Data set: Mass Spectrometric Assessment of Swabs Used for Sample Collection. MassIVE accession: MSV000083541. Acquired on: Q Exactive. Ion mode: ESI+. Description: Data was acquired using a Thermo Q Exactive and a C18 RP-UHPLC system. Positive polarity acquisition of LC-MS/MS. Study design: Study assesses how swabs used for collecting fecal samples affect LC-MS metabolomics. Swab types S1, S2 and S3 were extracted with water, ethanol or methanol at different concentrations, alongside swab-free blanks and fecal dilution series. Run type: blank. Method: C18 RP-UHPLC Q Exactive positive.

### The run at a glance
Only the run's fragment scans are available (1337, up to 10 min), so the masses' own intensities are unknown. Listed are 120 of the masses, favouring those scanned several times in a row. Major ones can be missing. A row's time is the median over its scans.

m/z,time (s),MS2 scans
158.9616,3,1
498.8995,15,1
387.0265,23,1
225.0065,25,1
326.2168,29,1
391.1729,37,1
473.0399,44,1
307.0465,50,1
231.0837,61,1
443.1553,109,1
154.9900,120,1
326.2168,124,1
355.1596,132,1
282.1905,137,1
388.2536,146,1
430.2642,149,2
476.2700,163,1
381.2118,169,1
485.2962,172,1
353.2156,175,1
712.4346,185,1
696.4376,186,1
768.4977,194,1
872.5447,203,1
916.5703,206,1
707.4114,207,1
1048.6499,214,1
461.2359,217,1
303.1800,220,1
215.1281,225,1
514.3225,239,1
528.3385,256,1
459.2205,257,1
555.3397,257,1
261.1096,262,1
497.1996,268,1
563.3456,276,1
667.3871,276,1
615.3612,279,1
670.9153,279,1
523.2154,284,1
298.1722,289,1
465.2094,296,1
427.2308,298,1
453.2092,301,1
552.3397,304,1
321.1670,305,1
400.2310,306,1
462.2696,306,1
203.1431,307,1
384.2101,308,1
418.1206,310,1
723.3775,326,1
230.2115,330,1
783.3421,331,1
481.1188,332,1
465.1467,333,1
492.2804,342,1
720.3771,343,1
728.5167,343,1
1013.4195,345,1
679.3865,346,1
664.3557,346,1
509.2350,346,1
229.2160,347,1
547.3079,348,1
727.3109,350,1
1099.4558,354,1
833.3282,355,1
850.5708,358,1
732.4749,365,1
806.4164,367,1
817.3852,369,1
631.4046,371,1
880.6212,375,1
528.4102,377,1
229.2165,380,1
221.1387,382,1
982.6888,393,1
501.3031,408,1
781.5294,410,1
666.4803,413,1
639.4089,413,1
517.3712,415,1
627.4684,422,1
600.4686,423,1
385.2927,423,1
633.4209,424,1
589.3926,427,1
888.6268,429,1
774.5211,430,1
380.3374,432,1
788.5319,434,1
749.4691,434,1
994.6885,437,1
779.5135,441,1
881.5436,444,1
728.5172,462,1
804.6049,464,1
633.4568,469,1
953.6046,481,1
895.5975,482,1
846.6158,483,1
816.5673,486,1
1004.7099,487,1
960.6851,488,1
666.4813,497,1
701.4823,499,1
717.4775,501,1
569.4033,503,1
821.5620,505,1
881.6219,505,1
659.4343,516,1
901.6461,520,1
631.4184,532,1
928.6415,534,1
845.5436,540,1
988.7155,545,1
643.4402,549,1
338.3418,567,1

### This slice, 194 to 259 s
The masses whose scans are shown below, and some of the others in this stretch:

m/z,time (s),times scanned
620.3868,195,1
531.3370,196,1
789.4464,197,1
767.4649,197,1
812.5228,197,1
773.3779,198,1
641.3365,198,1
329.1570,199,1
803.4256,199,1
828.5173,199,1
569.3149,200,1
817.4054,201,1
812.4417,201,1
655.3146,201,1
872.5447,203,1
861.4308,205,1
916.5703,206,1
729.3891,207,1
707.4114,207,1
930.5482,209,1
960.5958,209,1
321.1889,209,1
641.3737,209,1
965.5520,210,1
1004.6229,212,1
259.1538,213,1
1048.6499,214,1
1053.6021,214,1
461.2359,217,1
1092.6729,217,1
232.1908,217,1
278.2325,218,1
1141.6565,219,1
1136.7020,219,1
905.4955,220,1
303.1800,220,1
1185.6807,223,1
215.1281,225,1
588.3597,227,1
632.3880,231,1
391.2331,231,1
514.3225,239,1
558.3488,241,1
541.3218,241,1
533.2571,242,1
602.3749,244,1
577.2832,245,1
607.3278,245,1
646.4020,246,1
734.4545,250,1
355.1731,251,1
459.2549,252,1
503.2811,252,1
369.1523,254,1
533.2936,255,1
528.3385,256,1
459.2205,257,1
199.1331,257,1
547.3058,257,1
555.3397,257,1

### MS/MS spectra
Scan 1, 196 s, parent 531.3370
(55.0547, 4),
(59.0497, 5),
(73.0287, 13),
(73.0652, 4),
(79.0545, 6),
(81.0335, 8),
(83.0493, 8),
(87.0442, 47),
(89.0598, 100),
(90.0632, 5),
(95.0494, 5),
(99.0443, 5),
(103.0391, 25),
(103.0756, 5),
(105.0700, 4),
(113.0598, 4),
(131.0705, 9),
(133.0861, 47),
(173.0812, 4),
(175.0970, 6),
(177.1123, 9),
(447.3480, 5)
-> Likely formula C24H50O12 ([M+H]+, ion C24H51O12+). Class: Organooxygen compounds.
Fragment ions: 59.0497: C3H7O+; 73.0287: C3H5O2+; 73.0652: C4H9O+; 79.0545: C6H7+; 81.0335: C5H5O+; 83.0493: C5H7O+; 87.0442: C4H7O2+; 89.0598: C4H9O2+; 95.0494: C6H7O+; 99.0443: C5H7O2+; 103.0391: C4H7O3+; 103.0756: C5H11O2+; 105.0700: C8H9+; 131.0705: C6H11O3+; 173.0812: C8H13O4+; 175.0970: C8H15O4+

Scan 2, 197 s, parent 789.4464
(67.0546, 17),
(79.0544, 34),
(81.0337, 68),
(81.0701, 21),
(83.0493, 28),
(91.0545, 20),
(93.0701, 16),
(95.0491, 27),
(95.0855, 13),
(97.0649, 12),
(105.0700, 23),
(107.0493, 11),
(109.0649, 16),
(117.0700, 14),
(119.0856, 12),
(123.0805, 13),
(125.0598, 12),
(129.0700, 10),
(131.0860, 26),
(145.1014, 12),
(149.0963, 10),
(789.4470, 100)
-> [M+Na]+ of C34H70O18, probably HO-PEG17-OH, OCCOCCOCCOCCOCCOCCOCCOCCOCCOCCOCCOCCOCCOCCOCCOCCOCCO. Class: Organooxygen compounds. This ion alone may not settle the call.
Fragment ions: 67.0546: C5H7+; 79.0544: C6H7+; 81.0337: C5H5O+; 81.0701: C6H9+; 83.0493: C5H7O+; 91.0545: C7H7+; 93.0701: C7H9+; 95.0491: C6H7O+; 95.0855: C7H11+; 97.0649: C6H9O+; 105.0700: C8H9+; 107.0493: C7H7O+; 109.0649: C7H9O+; 117.0700: C9H9+; 119.0856: C9H11+; 123.0805: C8H11O+; 125.0598: C7H9O2+; 129.0700: C10H9+; 131.0860: C10H11+; 145.1014: C11H13+; 149.0963: C10H13O+; 789.4470: C34H70NaO18+ (precursor)

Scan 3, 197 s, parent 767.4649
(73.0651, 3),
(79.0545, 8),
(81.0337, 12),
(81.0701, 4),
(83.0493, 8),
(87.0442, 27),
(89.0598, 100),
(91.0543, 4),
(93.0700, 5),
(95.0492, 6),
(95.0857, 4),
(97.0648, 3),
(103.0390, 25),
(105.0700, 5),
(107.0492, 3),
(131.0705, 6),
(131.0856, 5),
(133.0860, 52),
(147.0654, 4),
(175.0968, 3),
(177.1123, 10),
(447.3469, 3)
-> Appears at about the same time as scan 2, and the two masses fit one molecule, C34H70O18, as [M+Na]+ there and [M+H]+ here. [M+H]+ of C34H70O18, probably HO-PEG17-OH, OCCOCCOCCOCCOCCOCCOCCOCCOCCOCCOCCOCCOCCOCCOCCOCCOCCO. A better scan would help confirm this.
Fragment ions: 79.0545: C6H7+; 81.0337: C5H5O+; 81.0701: C6H9+; 83.0493: C5H7O+; 87.0442: C4H7O2+; 89.0598: C4H9O2+ (piece *CCOCCO); 91.0543: C7H7+; 93.0700: C7H9+; 95.0492: C6H7O+; 103.0390: C4H7O3+; 105.0700: C8H9+; 131.0705: C6H11O3+; 131.0856: C10H11+
Candidates for C34H70O18 [M+H]+, with the chance of each: HO-PEG17-OH, OCCOCCOCCOCCOCCOCCOCCOCCOCCOCCOCCOCCOCCOCCOCCOCCOCCO 73%; not listed 27%

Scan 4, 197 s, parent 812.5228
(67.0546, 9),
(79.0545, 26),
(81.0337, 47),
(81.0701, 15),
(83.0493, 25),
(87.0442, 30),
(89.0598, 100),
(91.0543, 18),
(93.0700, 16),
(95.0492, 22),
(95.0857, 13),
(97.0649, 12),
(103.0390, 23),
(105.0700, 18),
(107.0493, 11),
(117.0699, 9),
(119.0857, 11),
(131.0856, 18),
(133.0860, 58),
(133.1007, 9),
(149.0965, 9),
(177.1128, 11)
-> Ion formula probably C36H78NO18+. This spectrum alone may not be enough to confirm it.
Fragment ions: 67.0546: C5H7+; 79.0545: C6H7+; 81.0337: C5H5O+; 81.0701: C6H9+; 83.0493: C5H7O+; 87.0442: C4H7O2+; 89.0598: C4H9O2+; 91.0543: C7H7+; 93.0700: C7H9+; 95.0492: C6H7O+; 95.0857: C7H11+; 97.0649: C6H9O+; 103.0390: C4H7O3+; 105.0700: C8H9+; 107.0493: C7H7O+; 117.0699: C9H9+; 119.0857: C9H11+; 131.0856: C10H11+; 149.0965: C10H13O+
Candidates for C36H74O18 [M+NH4]+, with the chance of each: COCCOCCOCCOCCOCCOCCOCCOCCOCCOCCOCCOCCOCCOCCOCCOCCOCCOC 26%; not listed 74%

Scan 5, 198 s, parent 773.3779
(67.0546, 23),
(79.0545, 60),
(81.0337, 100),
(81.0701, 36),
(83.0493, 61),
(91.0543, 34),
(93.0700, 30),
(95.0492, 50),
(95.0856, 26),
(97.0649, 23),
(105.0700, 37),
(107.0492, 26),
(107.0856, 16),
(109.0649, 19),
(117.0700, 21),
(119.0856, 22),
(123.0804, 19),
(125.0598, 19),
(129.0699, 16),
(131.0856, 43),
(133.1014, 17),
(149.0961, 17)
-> Fragments with one fitting formula: 149.0961 C10H13O+, 131.0856 C10H11+, 129.0699 C10H9+, 125.0598 C7H9O2+, 123.0804 C8H11O+, 119.0856 C9H11+, 117.0700 C9H9+, 109.0649 C7H9O+, 107.0856 C8H11+, 107.0492 C7H7O+, 105.0700 C8H9+, 97.0649 C6H9O+, 95.0856 C7H11+, 95.0492 C6H7O+, 93.0700 C7H9+, 91.0543 C7H7+, 83.0493 C5H7O+, 81.0701 C6H9+, 81.0337 C5H5O+, 79.0545 C6H7+, 67.0546 C5H7+.

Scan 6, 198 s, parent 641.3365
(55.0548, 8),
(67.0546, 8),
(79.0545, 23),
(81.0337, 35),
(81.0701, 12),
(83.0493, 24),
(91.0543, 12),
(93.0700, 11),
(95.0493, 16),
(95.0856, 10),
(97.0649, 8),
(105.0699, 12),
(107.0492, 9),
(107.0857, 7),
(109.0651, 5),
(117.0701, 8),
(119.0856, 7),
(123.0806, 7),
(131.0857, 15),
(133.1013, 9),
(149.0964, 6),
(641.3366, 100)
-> Likely formula C27H54O15 ([M+Na]+, ion C27H54NaO15+). This ion alone may not settle the call.
Fragment ions: 55.0548: C4H7+; 67.0546: C5H7+; 79.0545: C6H7+; 81.0337: C5H5O+; 81.0701: C6H9+; 83.0493: C5H7O+; 91.0543: C7H7+; 93.0700: C7H9+; 95.0493: C6H7O+; 95.0856: C7H11+; 97.0649: C6H9O+; 105.0699: C8H9+; 107.0492: C7H7O+; 107.0857: C8H11+; 109.0651: C7H9O+; 117.0701: C9H9+; 119.0856: C9H11+; 123.0806: C8H11O+; 131.0857: C10H11+; 149.0964: C10H13O+; 641.3366: C27H54NaO15+ (precursor)

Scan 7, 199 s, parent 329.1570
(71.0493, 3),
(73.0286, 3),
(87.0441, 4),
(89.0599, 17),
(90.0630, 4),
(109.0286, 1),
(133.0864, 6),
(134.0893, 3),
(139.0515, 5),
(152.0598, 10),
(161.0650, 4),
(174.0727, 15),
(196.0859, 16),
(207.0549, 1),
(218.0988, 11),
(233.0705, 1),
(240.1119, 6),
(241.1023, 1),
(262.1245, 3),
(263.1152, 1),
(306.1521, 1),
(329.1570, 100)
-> Fragments with one fitting formula: 109.0286 C6H5O2+, 89.0599 C4H9O2+, 87.0441 C4H7O2+, 73.0286 C3H5O2+, 71.0493 C4H7O+.

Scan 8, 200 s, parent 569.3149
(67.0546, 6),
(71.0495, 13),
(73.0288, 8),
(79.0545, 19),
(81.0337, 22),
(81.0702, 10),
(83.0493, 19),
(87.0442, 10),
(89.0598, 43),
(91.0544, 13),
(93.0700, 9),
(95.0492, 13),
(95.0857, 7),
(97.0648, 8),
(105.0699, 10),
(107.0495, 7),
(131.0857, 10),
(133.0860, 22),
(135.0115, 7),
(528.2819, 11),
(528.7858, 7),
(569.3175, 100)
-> [M+Na]+ of C24H50O13, probably dodecaethylene glycol, OCCOCCOCCOCCOCCOCCOCCOCCOCCOCCOCCOCCO. Class: Organooxygen compounds. This ion alone may not settle the call.
Fragment ions: 67.0546: C5H7+; 71.0495: C4H7O+; 73.0288: C3H5O2+; 79.0545: C6H7+; 81.0337: C5H5O+; 81.0702: C6H9+; 83.0493: C5H7O+; 87.0442: C4H7O2+; 89.0598: C4H9O2+ (piece *CCOCCO); 91.0544: C7H7+; 93.0700: C7H9+; 95.0492: C6H7O+; 95.0857: C7H11+; 97.0648: C6H9O+; 105.0699: C8H9+; 107.0495: C7H7O+; 131.0857: C10H11+; 569.3175: C24H50NaO13+ (precursor)

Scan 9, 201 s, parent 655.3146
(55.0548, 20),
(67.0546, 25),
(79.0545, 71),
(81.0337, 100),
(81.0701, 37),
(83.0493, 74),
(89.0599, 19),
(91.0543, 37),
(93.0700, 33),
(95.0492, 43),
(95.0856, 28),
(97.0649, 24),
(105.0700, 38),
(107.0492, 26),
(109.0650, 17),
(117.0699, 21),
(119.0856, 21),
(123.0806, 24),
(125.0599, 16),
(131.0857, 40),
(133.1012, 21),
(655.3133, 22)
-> Fragments with one fitting formula: 131.0857 C10H11+, 125.0599 C7H9O2+, 123.0806 C8H11O+, 119.0856 C9H11+, 117.0699 C9H9+, 109.0650 C7H9O+, 107.0492 C7H7O+, 105.0700 C8H9+, 97.0649 C6H9O+, 95.0856 C7H11+, 95.0492 C6H7O+, 93.0700 C7H9+, 91.0543 C7H7+, 89.0599 C4H9O2+, 83.0493 C5H7O+, 81.0701 C6H9+, 81.0337 C5H5O+, 79.0545 C6H7+, 67.0546 C5H7+, 55.0548 C4H7+. Formula candidates: C29H51O16+ 0.39; C33H51O11S+ 0.09.

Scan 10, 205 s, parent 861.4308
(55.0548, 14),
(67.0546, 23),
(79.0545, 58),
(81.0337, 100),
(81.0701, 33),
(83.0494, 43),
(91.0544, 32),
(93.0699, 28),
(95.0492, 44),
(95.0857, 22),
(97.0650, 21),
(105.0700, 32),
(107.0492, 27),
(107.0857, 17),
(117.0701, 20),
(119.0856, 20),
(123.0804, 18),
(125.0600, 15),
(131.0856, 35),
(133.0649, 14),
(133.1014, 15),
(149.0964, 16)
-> Level 4: C46H60N4O12 | [M+H]+.
Fragment ions: 55.0548: C4H7+; 67.0546: C5H7+; 79.0545: C6H7+; 81.0337: C5H5O+; 81.0701: C6H9+; 83.0494: C5H7O+; 91.0544: C7H7+; 93.0699: C7H9+; 95.0492: C6H7O+; 95.0857: C7H11+; 97.0650: C6H9O+; 105.0700: C8H9+; 107.0492: C7H7O+; 107.0857: C8H11+; 117.0701: C9H9+; 119.0856: C9H11+; 123.0804: C8H11O+; 125.0600: C7H9O2+; 131.0856: C10H11+; 133.0649: C9H9O+; 149.0964: C10H13O+

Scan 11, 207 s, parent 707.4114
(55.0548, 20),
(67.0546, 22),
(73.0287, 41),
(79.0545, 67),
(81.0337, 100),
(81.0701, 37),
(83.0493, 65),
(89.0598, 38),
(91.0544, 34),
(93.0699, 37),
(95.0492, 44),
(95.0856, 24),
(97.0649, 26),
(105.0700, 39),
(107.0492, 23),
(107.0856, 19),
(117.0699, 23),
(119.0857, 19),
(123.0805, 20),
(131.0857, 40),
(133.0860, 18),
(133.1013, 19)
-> Fragments with one fitting formula: 131.0857 C10H11+, 123.0805 C8H11O+, 119.0857 C9H11+, 117.0699 C9H9+, 107.0856 C8H11+, 107.0492 C7H7O+, 105.0700 C8H9+, 97.0649 C6H9O+, 95.0856 C7H11+, 95.0492 C6H7O+, 93.0699 C7H9+, 91.0544 C7H7+, 89.0598 C4H9O2+, 83.0493 C5H7O+, 81.0701 C6H9+, 81.0337 C5H5O+, 79.0545 C6H7+, 73.0287 C3H5O2+, 67.0546 C5H7+, 55.0548 C4H7+. Formula candidates: C37H59N2O11+ 0.25.

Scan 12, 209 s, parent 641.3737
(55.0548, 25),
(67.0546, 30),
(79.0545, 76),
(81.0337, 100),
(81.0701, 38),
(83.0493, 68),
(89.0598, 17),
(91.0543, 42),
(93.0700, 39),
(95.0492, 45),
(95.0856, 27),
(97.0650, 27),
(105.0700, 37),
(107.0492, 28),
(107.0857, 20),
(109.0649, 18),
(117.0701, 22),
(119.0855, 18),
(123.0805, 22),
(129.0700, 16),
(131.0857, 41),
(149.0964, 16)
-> Formula candidates: C30H57O14+ 0.76. Top candidate: [M+H]+ of C30H56O14. If C30H57O14+: fragment formulas: 149.0964 C10H13O+, 131.0857 C10H11+, 129.0700 C10H9+, 123.0805 C8H11O+, 119.0855 C9H11+, 117.0701 C9H9+, 109.0649 C7H9O+, 107.0857 C8H11+, 107.0492 C7H7O+, 105.0700 C8H9+, 97.0650 C6H9O+, 95.0856 C7H11+, 95.0492 C6H7O+, 93.0700 C7H9+, 91.0543 C7H7+, 89.0598 C4H9O2+, 83.0493 C5H7O+, 81.0701 C6H9+, 81.0337 C5H5O+, 79.0545 C6H7+, 67.0546 C5H7+, 55.0548 C4H7+.

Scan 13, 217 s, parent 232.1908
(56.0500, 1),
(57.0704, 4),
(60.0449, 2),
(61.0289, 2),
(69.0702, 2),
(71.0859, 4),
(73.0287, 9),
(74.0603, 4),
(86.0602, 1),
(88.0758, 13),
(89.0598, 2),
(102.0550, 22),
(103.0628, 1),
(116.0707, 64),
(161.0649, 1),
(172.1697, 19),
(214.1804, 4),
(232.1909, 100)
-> The ion is C12H26NO3+.
Fragment ions: 57.0704: C4H9+ (loss of C8H17NO3); 71.0859: C5H11+ (loss of C7H15NO3); 73.0287: C3H5O2+ (loss of C9H21NO); 74.0603: C3H8NO+ (loss of C9H18O2); 88.0758: C4H10NO+ (loss of C8H16O2); 102.0550: C4H8NO2+ (loss of C8H18O); 116.0707: C5H10NO2+ (loss of C7H16O); 172.1697: C10H22NO+ (loss of C2H4O2); 214.1804: C12H24NO2+ (loss of H2O); 232.1909: C12H26NO3+ (precursor)

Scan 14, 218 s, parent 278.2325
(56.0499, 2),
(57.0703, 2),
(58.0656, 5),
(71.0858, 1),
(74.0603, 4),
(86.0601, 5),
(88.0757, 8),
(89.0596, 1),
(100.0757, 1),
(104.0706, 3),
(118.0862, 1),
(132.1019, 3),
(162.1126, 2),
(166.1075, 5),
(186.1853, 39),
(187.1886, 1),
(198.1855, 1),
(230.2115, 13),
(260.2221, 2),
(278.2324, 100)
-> The ion is C14H32NO4+. Class: Organonitrogen compounds.
Fragment ions: 56.0499: C3H6N+; 58.0656: C3H8N+; 74.0603: C3H8NO+; 86.0601: C4H8NO+; 88.0757: C4H10NO+ (loss of C10H22O3); 104.0706: C4H10NO2+ (loss of C10H22O2); 132.1019: C6H14NO2+ (loss of C8H18O2); 162.1126: C7H16NO3+ (loss of C7H16O); 166.1075: C6H16NO4+ (loss of C8H16); 186.1853: C11H24NO+ (loss of C3H8O3); 230.2115: C13H28NO2+ (loss of CH4O2); 260.2221: C14H30NO3+ (loss of H2O); 278.2324: C14H32NO4+ (precursor)

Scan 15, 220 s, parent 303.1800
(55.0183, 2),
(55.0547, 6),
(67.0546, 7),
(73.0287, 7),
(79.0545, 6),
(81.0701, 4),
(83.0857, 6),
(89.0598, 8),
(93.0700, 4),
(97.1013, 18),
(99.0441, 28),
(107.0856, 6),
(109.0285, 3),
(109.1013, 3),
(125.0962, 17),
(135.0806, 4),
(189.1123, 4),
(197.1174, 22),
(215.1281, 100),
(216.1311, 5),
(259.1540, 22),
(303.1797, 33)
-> Likely formula C15H26O6 ([M+H]+, ion C15H27O6+).
Fragment ions: 55.0547: C4H7+; 67.0546: C5H7+; 73.0287: C3H5O2+; 79.0545: C6H7+; 81.0701: C6H9+; 83.0857: C6H11+; 89.0598: C4H9O2+; 97.1013: C7H13+; 99.0441: C5H7O2+; 107.0856: C8H11+ (loss of C7H16O6); 125.0962: C8H13O+ (loss of C7H14O5); 197.1174: C11H17O3+ (loss of C4H10O3); 215.1281: C11H19O4+ (loss of C4H8O2); 259.1540: C13H23O5+ (loss of C2H4O); 303.1797: C15H27O6+ (precursor)
Candidates for C15H26O6 [M+H]+, with the chance of each: O=C1CCCCCCCC(=O)OCCOCCOCCO1 (in silico) 17%; not listed 83%

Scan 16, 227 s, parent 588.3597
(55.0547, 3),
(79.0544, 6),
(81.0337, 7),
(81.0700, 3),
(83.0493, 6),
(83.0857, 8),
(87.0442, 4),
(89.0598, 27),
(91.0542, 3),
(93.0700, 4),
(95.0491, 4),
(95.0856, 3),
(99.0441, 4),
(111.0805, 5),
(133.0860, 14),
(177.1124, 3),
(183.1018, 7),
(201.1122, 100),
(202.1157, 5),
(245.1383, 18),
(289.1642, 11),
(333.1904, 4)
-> Likely formula C26H50O13 ([M+NH4]+, ion C26H54NO13+). Class: Fatty Acyls.
Fragment ions: 79.0544: C6H7+; 81.0337: C5H5O+; 83.0493: C5H7O+; 83.0857: C6H11+; 89.0598: C4H9O2+; 95.0491: C6H7O+; 99.0441: C5H7O2+; 111.0805: C7H11O+; 183.1018: C10H15O3+; 201.1122: C10H17O4+; 245.1383: C12H21O5+; 289.1642: C14H25O6+
Candidates for C26H50O13 [M+NH4]+, with the chance of each: O=C(CCCCCCC(=O)OCCOCCOCCOCCOCCO)OCCOCCOCCOCCO (in silico) 19%; not listed 81%

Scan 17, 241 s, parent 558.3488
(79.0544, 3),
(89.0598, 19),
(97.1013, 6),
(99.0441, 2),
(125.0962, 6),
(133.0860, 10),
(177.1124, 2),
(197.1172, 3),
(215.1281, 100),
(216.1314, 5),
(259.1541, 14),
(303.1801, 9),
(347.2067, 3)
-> Likely formula C25H48O12 ([M+NH4]+, ion C25H52NO12+).
Fragment ions: 89.0598: C4H9O2+; 97.1013: C7H13+; 125.0962: C8H13O+; 215.1281: C11H19O4+; 259.1541: C13H23O5+; 303.1801: C15H27O6+
Candidates for C25H48O12 [M+NH4]+, with the chance of each: O=C(O)CCCCCCCC(=O)OCCOCCOCCOCCOCCOCCOCCOCCO (in silico) 13%; O=C(CCCCCCCC(=O)OCCOCCOCCOCCO)OCCOCCOCCOCCO (in silico) 9%; not listed 78%

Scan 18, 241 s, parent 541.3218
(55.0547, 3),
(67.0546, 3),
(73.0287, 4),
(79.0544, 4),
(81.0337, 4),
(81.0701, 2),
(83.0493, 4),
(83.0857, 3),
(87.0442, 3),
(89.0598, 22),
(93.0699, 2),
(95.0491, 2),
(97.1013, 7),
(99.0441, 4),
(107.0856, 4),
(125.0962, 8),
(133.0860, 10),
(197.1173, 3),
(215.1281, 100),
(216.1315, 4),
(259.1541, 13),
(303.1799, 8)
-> Comes out with scan 17, and together they fit one molecule, C25H48O12, as [M+NH4]+ there and [M+H]+ here. The ion is then C25H49O12+.
Fragment ions: 73.0287: C3H5O2+; 79.0544: C6H7+; 81.0337: C5H5O+; 89.0598: C4H9O2+; 97.1013: C7H13+; 125.0962: C8H13O+; 215.1281: C11H19O4+; 259.1541: C13H23O5+; 303.1799: C15H27O6+
Candidates for C25H48O12 [M+H]+, with the chance of each: O=C(CCCCCCCC(=O)OCCOCCOCCOCCO)OCCOCCOCCOCCO (in silico) 9%; O=C(O)CCCCCCCC(=O)OCCOCCOCCOCCOCCOCCOCCOCCO (in silico) 7%; not listed 84%

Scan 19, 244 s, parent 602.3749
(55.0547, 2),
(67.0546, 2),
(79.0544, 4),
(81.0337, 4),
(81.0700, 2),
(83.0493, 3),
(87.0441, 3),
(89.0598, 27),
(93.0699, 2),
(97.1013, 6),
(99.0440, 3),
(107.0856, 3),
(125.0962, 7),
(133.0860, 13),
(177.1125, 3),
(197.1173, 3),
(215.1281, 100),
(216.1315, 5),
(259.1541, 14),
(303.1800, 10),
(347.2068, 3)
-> Likely formula C27H52O13 ([M+NH4]+, ion C27H56NO13+).
Fragment ions: 89.0598: C4H9O2+; 97.1013: C7H13+; 125.0962: C8H13O+; 215.1281: C11H19O4+; 259.1541: C13H23O5+; 303.1800: C15H27O6+
Candidates for C27H52O13 [M+NH4]+, with the chance of each: O=C(O)CCCCCCCC(=O)OCCOCCOCCOCCOCCOCCOCCOCCOCCO (in silico) 15%; O=C(CCCCCCCC(=O)OCCOCCOCCOCCOCCO)OCCOCCOCCOCCO (in silico) 7%; not listed 78%

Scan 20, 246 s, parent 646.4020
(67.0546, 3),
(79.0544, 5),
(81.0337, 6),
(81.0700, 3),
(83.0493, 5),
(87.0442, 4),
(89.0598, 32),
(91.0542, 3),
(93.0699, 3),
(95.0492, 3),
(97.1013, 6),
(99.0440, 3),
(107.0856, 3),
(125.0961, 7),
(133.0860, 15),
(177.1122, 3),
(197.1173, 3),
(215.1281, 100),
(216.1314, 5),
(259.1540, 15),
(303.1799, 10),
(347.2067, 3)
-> Likely formula C29H56O14 ([M+NH4]+, ion C29H60NO14+).
Fragment ions: 79.0544: C6H7+; 81.0337: C5H5O+; 83.0493: C5H7O+; 89.0598: C4H9O2+; 97.1013: C7H13+; 125.0961: C8H13O+; 215.1281: C11H19O4+; 259.1540: C13H23O5+; 303.1799: C15H27O6+
Candidates for C29H56O14 [M+NH4]+, with the chance of each: O=C(O)CCCCCCCC(=O)OCCOCCOCCOCCOCCOCCOCCOCCOCCOCCO (in silico) 16%; not listed 84%

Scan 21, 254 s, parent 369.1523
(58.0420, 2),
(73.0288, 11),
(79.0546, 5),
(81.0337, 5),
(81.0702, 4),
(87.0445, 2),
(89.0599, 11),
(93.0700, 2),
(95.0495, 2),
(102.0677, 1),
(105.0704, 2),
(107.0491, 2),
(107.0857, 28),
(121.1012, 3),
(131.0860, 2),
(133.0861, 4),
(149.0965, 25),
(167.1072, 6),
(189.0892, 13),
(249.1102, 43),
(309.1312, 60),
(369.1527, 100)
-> Likely formula C16H26O8 ([M+Na]+, ion C16H26NaO8+).
Fragment ions: 73.0288: C3H5O2+; 79.0546: C6H7+; 81.0337: C5H5O+; 81.0702: C6H9+; 89.0599: C4H9O2+; 105.0704: C8H9+; 107.0857: C8H11+; 121.1012: C9H13+; 131.0860: C10H11+; 149.0965: C10H13O+; 167.1072: C10H15O2+; 189.0892: C10H14NaO2+ (loss of C6H12O6); 249.1102: C12H18NaO4+ (loss of C4H8O4); 309.1312: C14H22NaO6+ (loss of C2H4O2); 369.1527: C16H26NaO8+ (precursor)

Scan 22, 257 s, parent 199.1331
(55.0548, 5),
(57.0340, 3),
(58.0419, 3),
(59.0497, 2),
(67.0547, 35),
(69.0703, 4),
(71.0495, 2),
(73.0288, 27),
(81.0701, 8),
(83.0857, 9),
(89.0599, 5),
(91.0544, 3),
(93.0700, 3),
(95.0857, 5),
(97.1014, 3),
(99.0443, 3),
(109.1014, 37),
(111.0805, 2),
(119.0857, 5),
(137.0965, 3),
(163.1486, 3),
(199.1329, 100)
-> The ion is C11H19O3+.
Fragment ions: 55.0548: C4H7+ (loss of C7H12O3); 57.0340: C3H5O+ (loss of C8H14O2); 59.0497: C3H7O+ (loss of C8H12O2); 67.0547: C5H7+ (loss of C6H12O3); 69.0703: C5H9+ (loss of C6H10O3); 71.0495: C4H7O+ (loss of C7H12O2); 73.0288: C3H5O2+ (loss of C8H14O); 81.0701: C6H9+ (loss of C5H10O3); 83.0857: C6H11+ (loss of C5H8O3); 91.0544: C7H7+; 93.0700: C7H9+ (loss of C4H10O3); 95.0857: C7H11+ (loss of C4H8O3); 97.1014: C7H13+ (loss of C4H6O3); 99.0443: C5H7O2+ (loss of C6H12O); 109.1014: C8H13+ (loss of C3H6O3); 111.0805: C7H11O+ (loss of C4H8O2); 119.0857: C9H11+; 137.0965: C9H13O+ (loss of C2H6O2); 199.1329: C11H19O3+ (precursor)

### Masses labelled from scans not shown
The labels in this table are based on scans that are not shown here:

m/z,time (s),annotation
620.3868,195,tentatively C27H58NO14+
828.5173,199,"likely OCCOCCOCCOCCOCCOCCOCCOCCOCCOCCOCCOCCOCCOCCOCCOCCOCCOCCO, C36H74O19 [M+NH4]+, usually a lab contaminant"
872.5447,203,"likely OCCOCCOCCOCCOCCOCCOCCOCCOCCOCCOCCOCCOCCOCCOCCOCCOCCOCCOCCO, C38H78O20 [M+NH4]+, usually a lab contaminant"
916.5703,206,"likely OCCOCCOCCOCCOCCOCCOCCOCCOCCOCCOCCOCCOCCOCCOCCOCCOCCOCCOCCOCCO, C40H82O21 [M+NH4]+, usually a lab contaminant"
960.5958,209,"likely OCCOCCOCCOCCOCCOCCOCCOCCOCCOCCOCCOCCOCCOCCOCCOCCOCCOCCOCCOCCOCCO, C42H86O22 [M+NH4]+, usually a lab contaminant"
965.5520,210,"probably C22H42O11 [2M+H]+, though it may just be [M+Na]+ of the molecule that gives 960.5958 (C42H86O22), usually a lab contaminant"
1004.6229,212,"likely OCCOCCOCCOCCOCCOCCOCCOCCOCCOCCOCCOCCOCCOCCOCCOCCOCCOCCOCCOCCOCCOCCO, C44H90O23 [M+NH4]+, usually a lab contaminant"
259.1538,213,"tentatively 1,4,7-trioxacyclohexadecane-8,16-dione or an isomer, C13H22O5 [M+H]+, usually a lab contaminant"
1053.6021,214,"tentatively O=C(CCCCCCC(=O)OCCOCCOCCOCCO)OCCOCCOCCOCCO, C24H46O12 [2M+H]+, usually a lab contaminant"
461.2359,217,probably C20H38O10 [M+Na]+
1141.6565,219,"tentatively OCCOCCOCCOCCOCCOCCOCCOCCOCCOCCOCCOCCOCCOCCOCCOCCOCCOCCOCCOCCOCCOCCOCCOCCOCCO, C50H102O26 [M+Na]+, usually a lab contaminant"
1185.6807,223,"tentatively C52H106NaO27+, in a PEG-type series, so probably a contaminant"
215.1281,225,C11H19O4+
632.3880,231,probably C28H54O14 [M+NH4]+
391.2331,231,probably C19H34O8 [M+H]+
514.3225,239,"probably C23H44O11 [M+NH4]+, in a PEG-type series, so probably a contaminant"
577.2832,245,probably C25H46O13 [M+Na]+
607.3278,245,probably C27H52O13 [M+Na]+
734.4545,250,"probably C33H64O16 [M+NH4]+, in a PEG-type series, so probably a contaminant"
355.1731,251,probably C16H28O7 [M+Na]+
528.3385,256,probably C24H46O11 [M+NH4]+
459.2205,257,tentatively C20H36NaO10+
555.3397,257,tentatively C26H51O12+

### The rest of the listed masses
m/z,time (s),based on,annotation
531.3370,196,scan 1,probably C24H50O12 [M+H]+
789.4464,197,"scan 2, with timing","probably [M+Na]+ of the molecule that gives 767.4649 (likely HO-PEG17-OH), usually a lab contaminant"
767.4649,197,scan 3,"likely HO-PEG17-OH, C34H70O18 [M+H]+, usually a lab contaminant"
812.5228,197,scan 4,"tentatively C36H78NO18+, in a PEG-type series, so probably a contaminant"
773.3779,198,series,"likely a PEG-type polymer or detergent, in a series with steps of C2H4O"
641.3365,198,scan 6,probably C27H54O15 [M+Na]+
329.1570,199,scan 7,no label
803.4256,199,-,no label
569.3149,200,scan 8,"likely dodecaethylene glycol, C24H50O13 [M+Na]+, usually a lab contaminant"
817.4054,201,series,"likely a PEG-type polymer or detergent, in a series with steps of C2H4O"
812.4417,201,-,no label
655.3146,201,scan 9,no label
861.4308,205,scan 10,probably C46H60N4O12 [M+H]+
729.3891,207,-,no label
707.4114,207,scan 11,no label
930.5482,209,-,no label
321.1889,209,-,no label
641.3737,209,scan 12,no label
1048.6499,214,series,"likely a PEG-type polymer or detergent, in a series with steps of C2H4O"
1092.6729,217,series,"likely a PEG-type polymer or detergent, in a series with steps of C2H4O"
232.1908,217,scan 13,C12H26NO3+
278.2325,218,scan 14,C14H32NO4+
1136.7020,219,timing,"probably [M+NH4]+ of the molecule that gives 1141.6565 (C50H102O26), usually a lab contaminant"
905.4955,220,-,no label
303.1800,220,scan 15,probably C15H26O6 [M+H]+
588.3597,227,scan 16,probably C26H50O13 [M+NH4]+
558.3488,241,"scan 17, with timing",probably [M+NH4]+ of the molecule that gives 541.3218 (C25H48O12)
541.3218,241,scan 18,probably C25H48O12 [M+H]+
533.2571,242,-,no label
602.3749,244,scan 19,"probably C27H52O13 [M+NH4]+, in a PEG-type series, so probably a contaminant"
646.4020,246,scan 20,"probably C29H56O14 [M+NH4]+, in a PEG-type series, so probably a contaminant"
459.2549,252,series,"likely a PEG-type polymer or detergent, in a series with steps of C2H4O"
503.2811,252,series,"likely a PEG-type polymer or detergent, in a series with steps of C2H4O"
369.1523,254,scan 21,probably C16H26O8 [M+Na]+
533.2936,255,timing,probably [M+Na]+ of the molecule that gives 528.3385 (C24H46O11)
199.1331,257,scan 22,C11H19O3+
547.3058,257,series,"likely a PEG-type polymer or detergent, in a series with steps of C2H4O"

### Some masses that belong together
- At 197 s, 2 masses probably come from one molecule, likely HO-PEG17-OH (C34H70O18), usually a lab contaminant: 767.4649 [M+H]+ and 789.4464 [M+Na]+.
- At 219 s, 2 masses probably come from one molecule, tentatively OCCOCCOCCOCCOCCOCCOCCOCCOCCOCCOCCOCCOCCOCCOCCOCCOCCOCCOCCOCCOCCOCCOCCOCCOCCO (C50H102O26), usually a lab contaminant: 1141.6565 [M+Na]+ and 1136.7020 [M+NH4]+.
- At 241 s, 2 masses probably come from one molecule, C25H48O12: 541.3218 [M+H]+ and 558.3488 [M+NH4]+.
- At 256 s, 2 masses probably come from one molecule, C24H46O11: 528.3385 [M+NH4]+ and 533.2936 [M+Na]+.